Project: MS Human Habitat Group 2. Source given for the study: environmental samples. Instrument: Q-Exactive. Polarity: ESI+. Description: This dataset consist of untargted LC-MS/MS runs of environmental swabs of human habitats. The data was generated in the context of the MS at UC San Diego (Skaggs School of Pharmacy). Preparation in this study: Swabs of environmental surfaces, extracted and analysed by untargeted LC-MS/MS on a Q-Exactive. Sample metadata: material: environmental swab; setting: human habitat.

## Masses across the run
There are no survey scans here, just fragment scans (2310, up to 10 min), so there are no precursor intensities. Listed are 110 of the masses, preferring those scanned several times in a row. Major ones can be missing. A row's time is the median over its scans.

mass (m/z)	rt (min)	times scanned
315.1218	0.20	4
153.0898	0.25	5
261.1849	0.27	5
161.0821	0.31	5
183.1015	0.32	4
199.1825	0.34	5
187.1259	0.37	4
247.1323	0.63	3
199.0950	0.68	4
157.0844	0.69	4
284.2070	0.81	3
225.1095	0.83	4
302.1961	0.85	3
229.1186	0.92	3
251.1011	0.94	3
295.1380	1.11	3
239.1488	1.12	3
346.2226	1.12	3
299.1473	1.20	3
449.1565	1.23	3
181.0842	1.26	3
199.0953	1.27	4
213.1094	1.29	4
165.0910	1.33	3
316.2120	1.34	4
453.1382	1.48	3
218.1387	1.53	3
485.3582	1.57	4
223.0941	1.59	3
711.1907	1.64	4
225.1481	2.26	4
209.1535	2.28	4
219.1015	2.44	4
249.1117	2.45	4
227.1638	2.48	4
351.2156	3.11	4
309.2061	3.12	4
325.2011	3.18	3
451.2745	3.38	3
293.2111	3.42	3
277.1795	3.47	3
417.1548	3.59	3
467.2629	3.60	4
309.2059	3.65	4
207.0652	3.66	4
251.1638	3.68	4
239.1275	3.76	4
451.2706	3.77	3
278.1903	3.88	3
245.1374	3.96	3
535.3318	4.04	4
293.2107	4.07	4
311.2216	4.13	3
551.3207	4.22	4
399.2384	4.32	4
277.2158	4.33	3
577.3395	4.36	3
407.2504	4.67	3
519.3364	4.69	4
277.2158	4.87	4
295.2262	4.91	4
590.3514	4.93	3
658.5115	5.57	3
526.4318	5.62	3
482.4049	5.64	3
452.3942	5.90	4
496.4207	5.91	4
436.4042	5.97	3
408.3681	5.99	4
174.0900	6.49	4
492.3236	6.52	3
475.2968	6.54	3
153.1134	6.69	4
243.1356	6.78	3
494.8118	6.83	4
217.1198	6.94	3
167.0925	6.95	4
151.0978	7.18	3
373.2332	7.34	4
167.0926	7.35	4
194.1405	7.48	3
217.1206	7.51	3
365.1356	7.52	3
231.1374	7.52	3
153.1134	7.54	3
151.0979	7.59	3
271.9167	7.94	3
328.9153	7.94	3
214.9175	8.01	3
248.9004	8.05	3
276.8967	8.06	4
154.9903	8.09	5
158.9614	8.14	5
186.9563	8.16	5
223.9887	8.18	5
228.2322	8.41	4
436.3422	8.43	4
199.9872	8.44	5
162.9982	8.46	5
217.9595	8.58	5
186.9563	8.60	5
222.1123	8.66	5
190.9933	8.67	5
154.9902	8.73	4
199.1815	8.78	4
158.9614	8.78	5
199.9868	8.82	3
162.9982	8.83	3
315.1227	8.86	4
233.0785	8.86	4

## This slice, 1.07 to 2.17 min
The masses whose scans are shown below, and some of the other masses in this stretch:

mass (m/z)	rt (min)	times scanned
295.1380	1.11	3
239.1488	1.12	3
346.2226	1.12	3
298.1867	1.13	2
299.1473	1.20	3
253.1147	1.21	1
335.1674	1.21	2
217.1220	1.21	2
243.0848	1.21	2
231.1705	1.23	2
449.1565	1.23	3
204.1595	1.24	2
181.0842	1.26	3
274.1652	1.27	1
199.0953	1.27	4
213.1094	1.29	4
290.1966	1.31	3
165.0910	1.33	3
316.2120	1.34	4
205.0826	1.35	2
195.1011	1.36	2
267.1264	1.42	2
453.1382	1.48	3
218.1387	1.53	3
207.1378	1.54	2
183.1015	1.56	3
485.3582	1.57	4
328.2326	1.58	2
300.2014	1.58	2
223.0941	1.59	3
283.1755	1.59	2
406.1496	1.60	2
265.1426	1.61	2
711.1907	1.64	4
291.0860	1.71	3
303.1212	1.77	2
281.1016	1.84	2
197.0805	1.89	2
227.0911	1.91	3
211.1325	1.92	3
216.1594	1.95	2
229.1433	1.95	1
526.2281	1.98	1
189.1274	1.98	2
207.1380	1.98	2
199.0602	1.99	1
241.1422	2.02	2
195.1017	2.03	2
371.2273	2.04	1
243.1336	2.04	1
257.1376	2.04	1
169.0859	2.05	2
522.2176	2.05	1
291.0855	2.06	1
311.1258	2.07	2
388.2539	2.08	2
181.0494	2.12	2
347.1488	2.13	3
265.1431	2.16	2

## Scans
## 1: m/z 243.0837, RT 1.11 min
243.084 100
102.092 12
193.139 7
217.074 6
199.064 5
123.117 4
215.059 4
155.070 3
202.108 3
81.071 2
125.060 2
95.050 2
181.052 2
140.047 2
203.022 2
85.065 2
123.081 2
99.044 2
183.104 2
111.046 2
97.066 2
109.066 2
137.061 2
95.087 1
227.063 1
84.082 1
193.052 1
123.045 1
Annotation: Low-mass fragments fit 99.044 C5H7O2+, 85.065 C5H9O+.

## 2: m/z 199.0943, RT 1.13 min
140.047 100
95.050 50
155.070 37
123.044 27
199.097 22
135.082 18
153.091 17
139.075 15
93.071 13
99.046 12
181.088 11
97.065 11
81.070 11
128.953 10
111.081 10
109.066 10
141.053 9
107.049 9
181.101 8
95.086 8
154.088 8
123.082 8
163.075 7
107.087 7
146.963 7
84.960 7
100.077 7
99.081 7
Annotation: Low-mass fragments fit 155.070 C8H11O3+, 123.044 C7H7O2+, 99.081 C6H11O+.

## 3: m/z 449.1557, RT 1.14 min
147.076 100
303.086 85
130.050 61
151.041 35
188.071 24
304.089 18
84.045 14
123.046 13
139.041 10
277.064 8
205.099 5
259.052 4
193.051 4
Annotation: Ion C21H25N2O9+, likely [M+H]+ of C21H24N2O9; structure open. Estimated probability 0.88.
Possible structures for C21H24N2O9 [M+H]+ (probability):
- NC(=O)CCC(NCc1c(O)cc(O)c2c1OC(c1ccc(O)c(O)c1)C(O)C2)C(=O)O (in silico), p=15%
- none of these, p=85%
Peaks:
- 84.045 = C4H6NO+
- 130.050 = C5H8NO3+
- 147.076 = C5H11N2O3+
- 188.071 = C11H10NO2+
- 303.086 = C16H15O6+ loss of C5H10N2O3

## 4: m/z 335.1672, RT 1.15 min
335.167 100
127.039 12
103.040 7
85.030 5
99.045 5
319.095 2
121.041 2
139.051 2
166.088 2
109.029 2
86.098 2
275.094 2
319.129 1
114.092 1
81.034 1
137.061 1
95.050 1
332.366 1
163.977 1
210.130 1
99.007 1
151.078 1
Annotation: Low-mass fragments fit 127.039 C6H7O3+, 99.007 C4H3O3+.

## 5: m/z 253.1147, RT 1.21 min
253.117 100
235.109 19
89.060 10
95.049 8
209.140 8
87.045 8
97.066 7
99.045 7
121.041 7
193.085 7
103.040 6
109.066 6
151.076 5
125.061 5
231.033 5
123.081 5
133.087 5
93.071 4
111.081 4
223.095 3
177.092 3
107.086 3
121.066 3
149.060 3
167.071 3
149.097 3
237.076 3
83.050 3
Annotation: Low-mass fragments fit 133.087 C6H13O3+, 111.081 C7H11O+, 95.049 C6H7O+, 93.071 C7H9+, 89.060 C4H9O2+. Often a marker: 133.087 (polyethylene glycol unit), 89.060 (polyethylene glycol unit); isomers are possible.

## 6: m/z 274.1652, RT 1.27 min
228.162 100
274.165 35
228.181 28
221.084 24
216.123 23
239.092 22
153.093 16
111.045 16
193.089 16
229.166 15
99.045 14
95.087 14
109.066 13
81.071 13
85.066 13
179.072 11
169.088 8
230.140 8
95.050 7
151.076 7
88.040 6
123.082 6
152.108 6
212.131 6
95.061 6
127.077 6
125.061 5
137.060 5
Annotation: Ion formula probably C13H24NO5+. This scan alone may not settle the call.

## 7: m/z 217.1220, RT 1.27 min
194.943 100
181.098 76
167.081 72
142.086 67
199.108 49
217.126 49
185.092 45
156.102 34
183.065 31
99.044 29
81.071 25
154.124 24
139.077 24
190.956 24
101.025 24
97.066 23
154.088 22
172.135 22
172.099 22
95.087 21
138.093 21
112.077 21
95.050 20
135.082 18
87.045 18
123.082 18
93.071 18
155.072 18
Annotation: Ion formula probably C14H17O2+. This spectrum alone may not be enough to confirm it. Much of the strong signal is not assigned to this ion.

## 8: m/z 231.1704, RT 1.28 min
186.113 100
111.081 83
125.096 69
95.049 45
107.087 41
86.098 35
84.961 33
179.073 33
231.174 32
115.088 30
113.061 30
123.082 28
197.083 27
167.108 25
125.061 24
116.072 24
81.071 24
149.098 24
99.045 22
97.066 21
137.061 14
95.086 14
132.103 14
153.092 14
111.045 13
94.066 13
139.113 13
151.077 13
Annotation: Composition C11H23N2O3+; not identified further. This scan alone may not settle the call.

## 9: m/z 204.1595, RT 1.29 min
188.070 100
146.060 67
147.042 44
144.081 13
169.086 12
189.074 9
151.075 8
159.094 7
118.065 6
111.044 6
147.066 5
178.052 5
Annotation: Composition C10H22NO3+; not identified further. This scan alone may not settle the call. Much of the strong signal is not assigned to this ion.

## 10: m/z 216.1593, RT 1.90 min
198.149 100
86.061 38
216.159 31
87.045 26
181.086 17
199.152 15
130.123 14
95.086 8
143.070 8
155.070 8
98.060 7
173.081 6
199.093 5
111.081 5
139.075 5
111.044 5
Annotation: Ion C11H22NO3+, likely [M+H]+ of C11H21NO3; structure open. Estimated probability 0.95.
Peaks:
- 86.061 = C4H8NO+ loss of C7H14O2
- 87.045 = C4H7O2+ loss of C7H15NO
- 95.086 = C7H11+ loss of C4H11NO3
- 98.060 = C5H8NO+ loss of C6H14O2
- 111.044 = C6H7O2+
- 111.081 = C7H11O+ loss of C4H11NO2
- 130.123 = C7H16NO+ loss of C4H6O2
- 139.075 = C8H11O2+
- 143.070 = C7H11O3+ loss of C4H11N
- 198.149 = C11H20NO2+ loss of H2O
- 216.159 = precursor

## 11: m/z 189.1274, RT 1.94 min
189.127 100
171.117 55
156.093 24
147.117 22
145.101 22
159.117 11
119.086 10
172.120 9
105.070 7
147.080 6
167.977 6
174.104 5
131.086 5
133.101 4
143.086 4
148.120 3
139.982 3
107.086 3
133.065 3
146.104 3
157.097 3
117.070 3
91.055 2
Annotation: Composition C13H17O+; not identified further. Estimated probability 1.00.
Peaks:
- 91.055 = C7H7+ loss of C6H10O
- 105.070 = C8H9+ loss of C5H8O
- 107.086 = C8H11+ loss of C5H6O
- 117.070 = C9H9+ loss of C4H8O
- 119.086 = C9H11+ loss of C4H6O
- 131.086 = C10H11+ loss of C3H6O
- 133.065 = C9H9O+ loss of C4H8
- 133.101 = C10H13+ loss of C3H4O
- 143.086 = C11H11+ loss of C2H6O
- 145.101 = C11H13+ loss of C2H4O
- 147.080 = C10H11O+ loss of C3H6
- 147.117 = C11H15+ loss of C2H2O
- 156.093 = C12H12+•
- 159.117 = C12H15+ loss of CH2O
- 171.117 = C13H15+ loss of H2O
- 189.127 = precursor

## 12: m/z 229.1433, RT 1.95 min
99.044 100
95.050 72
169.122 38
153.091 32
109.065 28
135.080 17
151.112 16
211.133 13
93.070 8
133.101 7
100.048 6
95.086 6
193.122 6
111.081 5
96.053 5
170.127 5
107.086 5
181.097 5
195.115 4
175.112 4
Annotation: Ion C12H21O4+, likely [M+H]+ of C12H20O4; structure open. Estimated probability 0.95.
Peaks:
- 93.070 = C7H9+ loss of C5H12O4
- 95.050 = C6H7O+ loss of C6H14O3
- 95.086 = C7H11+ loss of C5H10O4
- 99.044 = C5H7O2+ loss of C7H14O2
- 107.086 = C8H11+ loss of C4H10O4
- 109.065 = C7H9O+ loss of C5H12O3
- 111.081 = C7H11O+ loss of C5H10O3
- 133.101 = C10H13+
- 135.080 = C9H11O+
- 151.112 = C10H15O+ loss of C2H6O3
- 153.091 = C9H13O2+ loss of C3H8O2
- 169.122 = C10H17O2+ loss of C2H4O2
- 175.112 = C12H15O+ loss of 3 H2O
- 193.122 = C12H17O2+ loss of 2 H2O
- 211.133 = C12H19O3+ loss of H2O

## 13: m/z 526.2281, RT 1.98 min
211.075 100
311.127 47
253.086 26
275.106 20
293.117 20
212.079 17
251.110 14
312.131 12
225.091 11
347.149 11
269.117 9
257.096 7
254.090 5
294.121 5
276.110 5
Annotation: Ion C25H36NO11+, likely [M+NH4]+ of C25H32O11; structure open. Estimated probability 0.99.
Peaks:
- 211.075 = C14H11O2+
- 225.091 = C15H13O2+
- 253.086 = C16H13O3+
- 257.096 = C19H13O+
- 269.117 = C17H17O3+
- 275.106 = C19H15O2+
- 347.149 = C19H23O6+ loss of C6H13NO5

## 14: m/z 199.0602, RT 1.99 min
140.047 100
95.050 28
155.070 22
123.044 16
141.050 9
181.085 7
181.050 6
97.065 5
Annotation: Formula C9H10O5, ion [M+H]+. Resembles Syringic acid (COc1cc(C(=O)O)cc(OC)c1O) but not peak for peak; possibly an isomer.
Peaks:
- 95.050 = C6H7O+ loss of C3H4O4
- 97.065 = C6H9O+ loss of C3H2O4
- 123.044 = C7H7O2+ loss of C2H4O3
- 140.047 = C7H8O3+•
- 155.070 = C8H11O3+ loss of CO2
- 181.050 = C9H9O4+ loss of H2O

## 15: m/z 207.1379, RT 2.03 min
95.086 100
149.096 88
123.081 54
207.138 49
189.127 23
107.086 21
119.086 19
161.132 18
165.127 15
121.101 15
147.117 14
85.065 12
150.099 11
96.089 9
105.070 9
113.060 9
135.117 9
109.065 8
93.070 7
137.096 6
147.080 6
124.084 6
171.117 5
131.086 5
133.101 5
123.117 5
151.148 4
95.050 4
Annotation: Composition C13H19O2+; not identified further. Estimated probability 1.00.
Peaks:
- 85.065 = C5H9O+ loss of C8H10O
- 93.070 = C7H9+ loss of C6H10O2
- 95.050 = C6H7O+ loss of C7H12O
- 95.086 = C7H11+ loss of C6H8O2
- 105.070 = C8H9+ loss of C5H10O2
- 107.086 = C8H11+ loss of C5H8O2
- 109.065 = C7H9O+ loss of C6H10O
- 113.060 = C6H9O2+ loss of C7H10
- 119.086 = C9H11+ loss of C4H8O2
- 121.101 = C9H13+ loss of C4H6O2
- 123.117 = C9H15+ loss of C4H4O2
- 131.086 = C10H11+ loss of C3H8O2
- 133.101 = C10H13+ loss of C3H6O2
- 135.117 = C10H15+ loss of C3H4O2
- 137.096 = C9H13O+ loss of C4H6O
- 147.080 = C10H11O+ loss of C3H8O
- 147.117 = C11H15+ loss of C2H4O2
- 149.096 = C10H13O+ loss of C3H6O
- 151.148 = C11H19+ loss of C2O2
- 161.132 = C12H17+ loss of CH2O2
- 165.127 = C11H17O+ loss of C2H2O
- 171.117 = C13H15+ loss of 2 H2O
- 189.127 = C13H17O+ loss of H2O
- 207.138 = precursor

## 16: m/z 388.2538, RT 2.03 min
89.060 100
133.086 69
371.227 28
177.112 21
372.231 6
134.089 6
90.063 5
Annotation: Octaethylene glycol, OCCOCCOCCOCCOCCOCCOCCOCCO; C16H34O9, [M+NH4]+. No standard was run. Estimated probability 0.90.
Possible structures for C16H34O9 [M+NH4]+ (probability):
- Octaethylene glycol, OCCOCCOCCOCCOCCOCCOCCOCCO, p=90%
- none of these, p=10%
Peaks:
- 89.060 = C4H9O2+ from *CCOCCO
- 133.086 = C6H13O3+ from *CCOCCOCCO
- 177.112 = C8H17O4+ from *CCOCCOCCOCCO
- 371.227 = C16H35O9+ loss of NH3

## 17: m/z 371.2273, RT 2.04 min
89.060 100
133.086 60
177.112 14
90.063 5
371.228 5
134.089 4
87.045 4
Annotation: Comes out with scan 16, and together they fit one molecule, C16H34O9, as [M+NH4]+ there and [M+H]+ here. The ion is then C16H35O9+.
Peaks:
- 87.045 = C4H7O2+
- 89.060 = C4H9O2+
- 133.086 = C6H13O3+
- 177.112 = C8H17O4+ loss of C8H18O5
- 371.228 = precursor

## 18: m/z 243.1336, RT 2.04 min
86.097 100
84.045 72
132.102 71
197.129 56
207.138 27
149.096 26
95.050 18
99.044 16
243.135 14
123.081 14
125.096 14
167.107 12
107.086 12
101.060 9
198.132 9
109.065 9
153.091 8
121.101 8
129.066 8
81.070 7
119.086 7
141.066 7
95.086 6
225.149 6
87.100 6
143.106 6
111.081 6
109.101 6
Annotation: Ion C11H19N2O4+, likely [M+H]+ of C11H18N2O4; structure open. Estimated probability 0.93.
Possible structures for C11H18N2O4 [M+H]+ (probability):
- Pyroglutamylleucine, CC(C)CC(NC(=O)C1CCC(=O)N1)C(=O)O, p=13%
- CC(C)CC1NC(=O)C(CCC(=O)O)NC1=O, p=3%
- none of these, p=84%
Peaks:
- 81.070 = C6H9+ loss of C5H10N2O4
- 84.045 = C4H6NO+ loss of C7H13NO3
- 86.097 = C5H12N+ loss of C6H7NO4
- 95.050 = C6H7O+ loss of C5H12N2O3
- 95.086 = C7H11+ loss of C4H8N2O4
- 99.044 = C5H7O2+ loss of C6H12N2O2
- 101.060 = C5H9O2+ loss of C6H10N2O2
- 107.086 = C8H11+ loss of C3H8N2O4
- 109.065 = C7H9O+ loss of C4H10N2O3
- 109.101 = C8H13+ loss of C3H6N2O4
- 111.081 = C7H11O+ loss of C4H8N2O3
- 119.086 = C9H11+ loss of C2H8N2O4
- 121.101 = C9H13+ loss of C2H6N2O4
- 125.096 = C8H13O+ loss of C3H6N2O3
- 129.066 = C5H9N2O2+ loss of C6H10O2
- 132.102 = C6H14NO2+ loss of C5H5NO2
- 141.066 = C6H9N2O2+ loss of C5H10O2
- 143.106 = C8H15O2+ loss of C3H4N2O2
- 149.096 = C10H13O+ loss of CH6N2O3
- 153.091 = C9H13O2+ loss of C2H6N2O2
- 167.107 = C10H15O2+ loss of CH4N2O2
- 197.129 = C10H17N2O2+ loss of CH2O2
- 243.135 = precursor

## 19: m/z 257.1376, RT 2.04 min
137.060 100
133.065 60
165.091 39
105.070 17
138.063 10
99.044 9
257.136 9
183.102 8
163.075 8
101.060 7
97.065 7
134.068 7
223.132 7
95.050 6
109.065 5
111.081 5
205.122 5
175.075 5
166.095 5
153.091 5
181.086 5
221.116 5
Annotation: Ion C13H21O5+, likely [M+H]+ of C13H20O5; structure open. Estimated probability 0.99.
Possible structures for C13H20O5 [M+H]+ (probability):
- 2-[4-(3-Hydroxypropyl)-2-methoxyphenoxy]-1,3-propanediol, COc1cc(CCCO)ccc1OC(CO)CO, p=18%
- none of these, p=82%
Peaks:
- 95.050 = C6H7O+ loss of C7H14O4
- 97.065 = C6H9O+ loss of C7H12O4
- 99.044 = C5H7O2+ loss of C8H14O3
- 101.060 = C5H9O2+ loss of C8H12O3
- 105.070 = C8H9+ loss of C5H12O5
- 109.065 = C7H9O+ loss of C6H12O4
- 111.081 = C7H11O+ loss of C6H10O4
- 133.065 = C9H9O+
- 137.060 = C8H9O2+ loss of C5H12O3
- 153.091 = C9H13O2+ loss of C4H8O3
- 163.075 = C10H11O2+
- 165.091 = C10H13O2+ loss of C3H8O3
- 175.075 = C11H11O2+
- 181.086 = C10H13O3+ loss of C3H8O2
- 183.102 = C10H15O3+ loss of C3H6O2
- 221.116 = C13H17O3+ loss of 2 H2O
- 257.136 = precursor

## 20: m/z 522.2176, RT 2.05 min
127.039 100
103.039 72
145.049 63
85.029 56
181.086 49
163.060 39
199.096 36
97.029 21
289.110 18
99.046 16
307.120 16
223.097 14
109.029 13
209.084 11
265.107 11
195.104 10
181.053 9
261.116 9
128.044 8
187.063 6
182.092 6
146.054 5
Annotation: Ion C22H36NO13+, likely [M+NH4]+ of C22H32O13; structure open. Estimated probability 0.99.
Peaks:
- 85.029 = C4H5O2+
- 97.029 = C5H5O2+
- 103.039 = C4H7O3+
- 109.029 = C6H5O2+
- 127.039 = C6H7O3+
- 145.049 = C6H9O4+
- 163.060 = C6H11O5+
- 181.086 = C10H13O3+
- 199.096 = C10H15O4+
- 209.084 = C14H11NO+•
- 223.097 = C12H15O4+
- 265.107 = C14H17O5+

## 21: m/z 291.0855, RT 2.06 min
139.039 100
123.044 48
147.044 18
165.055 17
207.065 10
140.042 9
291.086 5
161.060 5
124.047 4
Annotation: Putatively epicatechin (C15H14O6, [M+H]+): Oc1cc(O)c2c(c1)OC(c1ccc(O)c(O)c1)C(O)C2 Could also be 3`,4,4`,5,7-Pentahydroxyflavan (Oc1cc(O)c2c(c1)OC(c1ccc(O)c(O)c1)CC2O).
Peaks:
- 123.044 = C7H7O2+ loss of C8H8O4
- 139.039 = C7H7O3+ loss of C8H8O3
- 147.044 = C9H7O2+ loss of C6H8O4
- 161.060 = C10H9O2+ loss of C5H6O4
- 165.055 = C9H9O3+ loss of C6H6O3
- 207.065 = C11H11O4+ loss of C4H4O2
- 291.086 = precursor

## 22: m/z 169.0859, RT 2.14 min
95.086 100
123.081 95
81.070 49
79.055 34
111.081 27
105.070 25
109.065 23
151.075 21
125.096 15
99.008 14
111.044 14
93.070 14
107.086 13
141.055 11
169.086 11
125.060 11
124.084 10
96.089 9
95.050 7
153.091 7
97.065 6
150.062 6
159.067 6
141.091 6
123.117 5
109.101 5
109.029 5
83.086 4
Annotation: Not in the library, but it fragments like Terrein (CCCC1CC(=O)C(=O)C1=O) offset by +14.0157 = +CH2. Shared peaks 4, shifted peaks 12. Formula C9H12O3, [M+H]+. Treat the relationship as a lead only.
Peaks:
- 79.055 = C6H7+ loss of C3H6O3
- 81.070 = C6H9+ loss of C3H4O3
- 93.070 = C7H9+ loss of C2H4O3
- 95.050 = C6H7O+ loss of C3H6O2
- 95.086 = C7H11+ loss of C2H2O3
- 97.065 = C6H9O+ loss of C3H4O2
- 99.008 = C4H3O3+ loss of C5H10
- 105.070 = C8H9+ loss of CH2O2 + H2O
- 107.086 = C8H11+ loss of CH2O3
- 109.029 = C6H5O2+ loss of C3H8O
- 109.065 = C7H9O+ loss of C2H4O2
- 111.044 = C6H7O2+ loss of C3H6O
- 111.081 = C7H11O+ loss of C2H2O2
- 125.060 = C7H9O2+ loss of C2H4O
- 141.091 = C8H13O2+ loss of CO
- 151.075 = C9H11O2+ loss of H2O
- 169.086 = precursor

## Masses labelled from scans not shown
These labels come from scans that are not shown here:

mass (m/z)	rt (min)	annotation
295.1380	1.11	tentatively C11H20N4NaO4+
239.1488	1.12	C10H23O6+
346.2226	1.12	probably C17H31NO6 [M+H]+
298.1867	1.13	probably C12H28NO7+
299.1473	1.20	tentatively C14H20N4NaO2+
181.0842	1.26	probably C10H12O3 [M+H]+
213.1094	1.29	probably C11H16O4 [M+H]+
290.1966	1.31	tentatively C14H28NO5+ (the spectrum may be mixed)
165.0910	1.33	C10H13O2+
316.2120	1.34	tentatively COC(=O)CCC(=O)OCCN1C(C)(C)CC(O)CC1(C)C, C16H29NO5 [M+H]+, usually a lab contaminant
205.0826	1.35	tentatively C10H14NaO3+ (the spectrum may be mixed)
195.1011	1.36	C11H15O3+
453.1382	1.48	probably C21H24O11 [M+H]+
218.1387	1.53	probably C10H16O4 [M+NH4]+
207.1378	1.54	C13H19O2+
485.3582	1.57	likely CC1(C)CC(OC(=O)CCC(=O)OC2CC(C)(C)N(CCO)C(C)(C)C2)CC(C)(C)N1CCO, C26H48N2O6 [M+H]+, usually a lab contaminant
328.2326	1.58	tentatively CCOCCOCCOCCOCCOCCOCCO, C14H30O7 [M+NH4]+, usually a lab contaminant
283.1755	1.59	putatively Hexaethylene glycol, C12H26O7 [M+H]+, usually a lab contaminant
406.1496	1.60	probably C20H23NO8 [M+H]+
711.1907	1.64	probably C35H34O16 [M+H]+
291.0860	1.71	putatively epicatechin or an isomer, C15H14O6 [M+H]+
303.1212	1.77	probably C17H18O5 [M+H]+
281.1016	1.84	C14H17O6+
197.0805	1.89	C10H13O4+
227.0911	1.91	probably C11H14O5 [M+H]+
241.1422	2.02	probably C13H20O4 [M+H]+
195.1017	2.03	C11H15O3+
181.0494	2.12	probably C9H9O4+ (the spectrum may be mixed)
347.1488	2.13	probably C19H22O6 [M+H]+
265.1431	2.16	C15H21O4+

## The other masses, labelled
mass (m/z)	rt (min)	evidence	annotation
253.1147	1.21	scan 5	unassigned
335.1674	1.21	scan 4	unassigned
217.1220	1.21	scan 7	tentatively C14H17O2+ (the spectrum may be mixed)
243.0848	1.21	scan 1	unassigned
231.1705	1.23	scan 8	probably C11H23N2O3+
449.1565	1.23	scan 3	probably C21H24N2O9 [M+H]+
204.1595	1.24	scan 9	probably C10H22NO3+ (the spectrum may be mixed)
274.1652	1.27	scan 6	tentatively C13H24NO5+
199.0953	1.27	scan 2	unassigned
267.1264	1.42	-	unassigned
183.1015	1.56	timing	probably [M+H-H2O]+ of the molecule that gives 218.1387 (C10H16O4)
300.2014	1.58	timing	probably [M+NH4]+ of the molecule that gives 283.1755 (putatively Hexaethylene glycol), usually a lab contaminant
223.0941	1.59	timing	probably [M+Na]+ of the molecule that gives 218.1387 (C10H16O4)
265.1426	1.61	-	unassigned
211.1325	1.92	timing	probably [M+H-H2O]+ of the molecule that gives 229.1433 (C12H20O4)
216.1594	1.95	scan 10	probably C11H21NO3 [M+H]+
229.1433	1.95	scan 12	probably C12H20O4 [M+H]+
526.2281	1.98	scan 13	probably C25H32O11 [M+NH4]+
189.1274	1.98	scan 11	C13H17O+
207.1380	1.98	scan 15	C13H19O2+
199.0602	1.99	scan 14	tentatively Syringic acid or an isomer, C9H10O5 [M+H]+
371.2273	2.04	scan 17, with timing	probably [M+H]+ of the molecule that gives 388.2539 (Octaethylene glycol), usually a lab contaminant
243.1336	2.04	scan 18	probably C11H18N2O4 [M+H]+
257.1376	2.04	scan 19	probably C13H20O5 [M+H]+
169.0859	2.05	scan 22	probably C9H12O3 [M+H]+
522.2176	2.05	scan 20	probably C22H32O13 [M+NH4]+
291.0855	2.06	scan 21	putatively epicatechin or an isomer, C15H14O6 [M+H]+
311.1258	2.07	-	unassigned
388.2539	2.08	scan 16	Octaethylene glycol, C16H34O9 [M+NH4]+, usually a lab contaminant

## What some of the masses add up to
- At 1.53 min, 3 masses probably come from one molecule, C10H16O4: 218.1387 [M+NH4]+, 223.0941 [M+Na]+ and 183.1015 [M+H-H2O]+.
- At 1.59 min, 2 masses probably come from one molecule, putatively Hexaethylene glycol (C12H26O7), usually a lab contaminant: 283.1755 [M+H]+ and 300.2014 [M+NH4]+.
- At 1.95 min, 2 masses probably come from one molecule, C12H20O4: 229.1433 [M+H]+ and 211.1325 [M+H-H2O]+.
- At 2.08 min, 2 masses probably come from one molecule, Octaethylene glycol (C16H34O9), usually a lab contaminant: 388.2539 [M+NH4]+ and 371.2273 [M+H]+.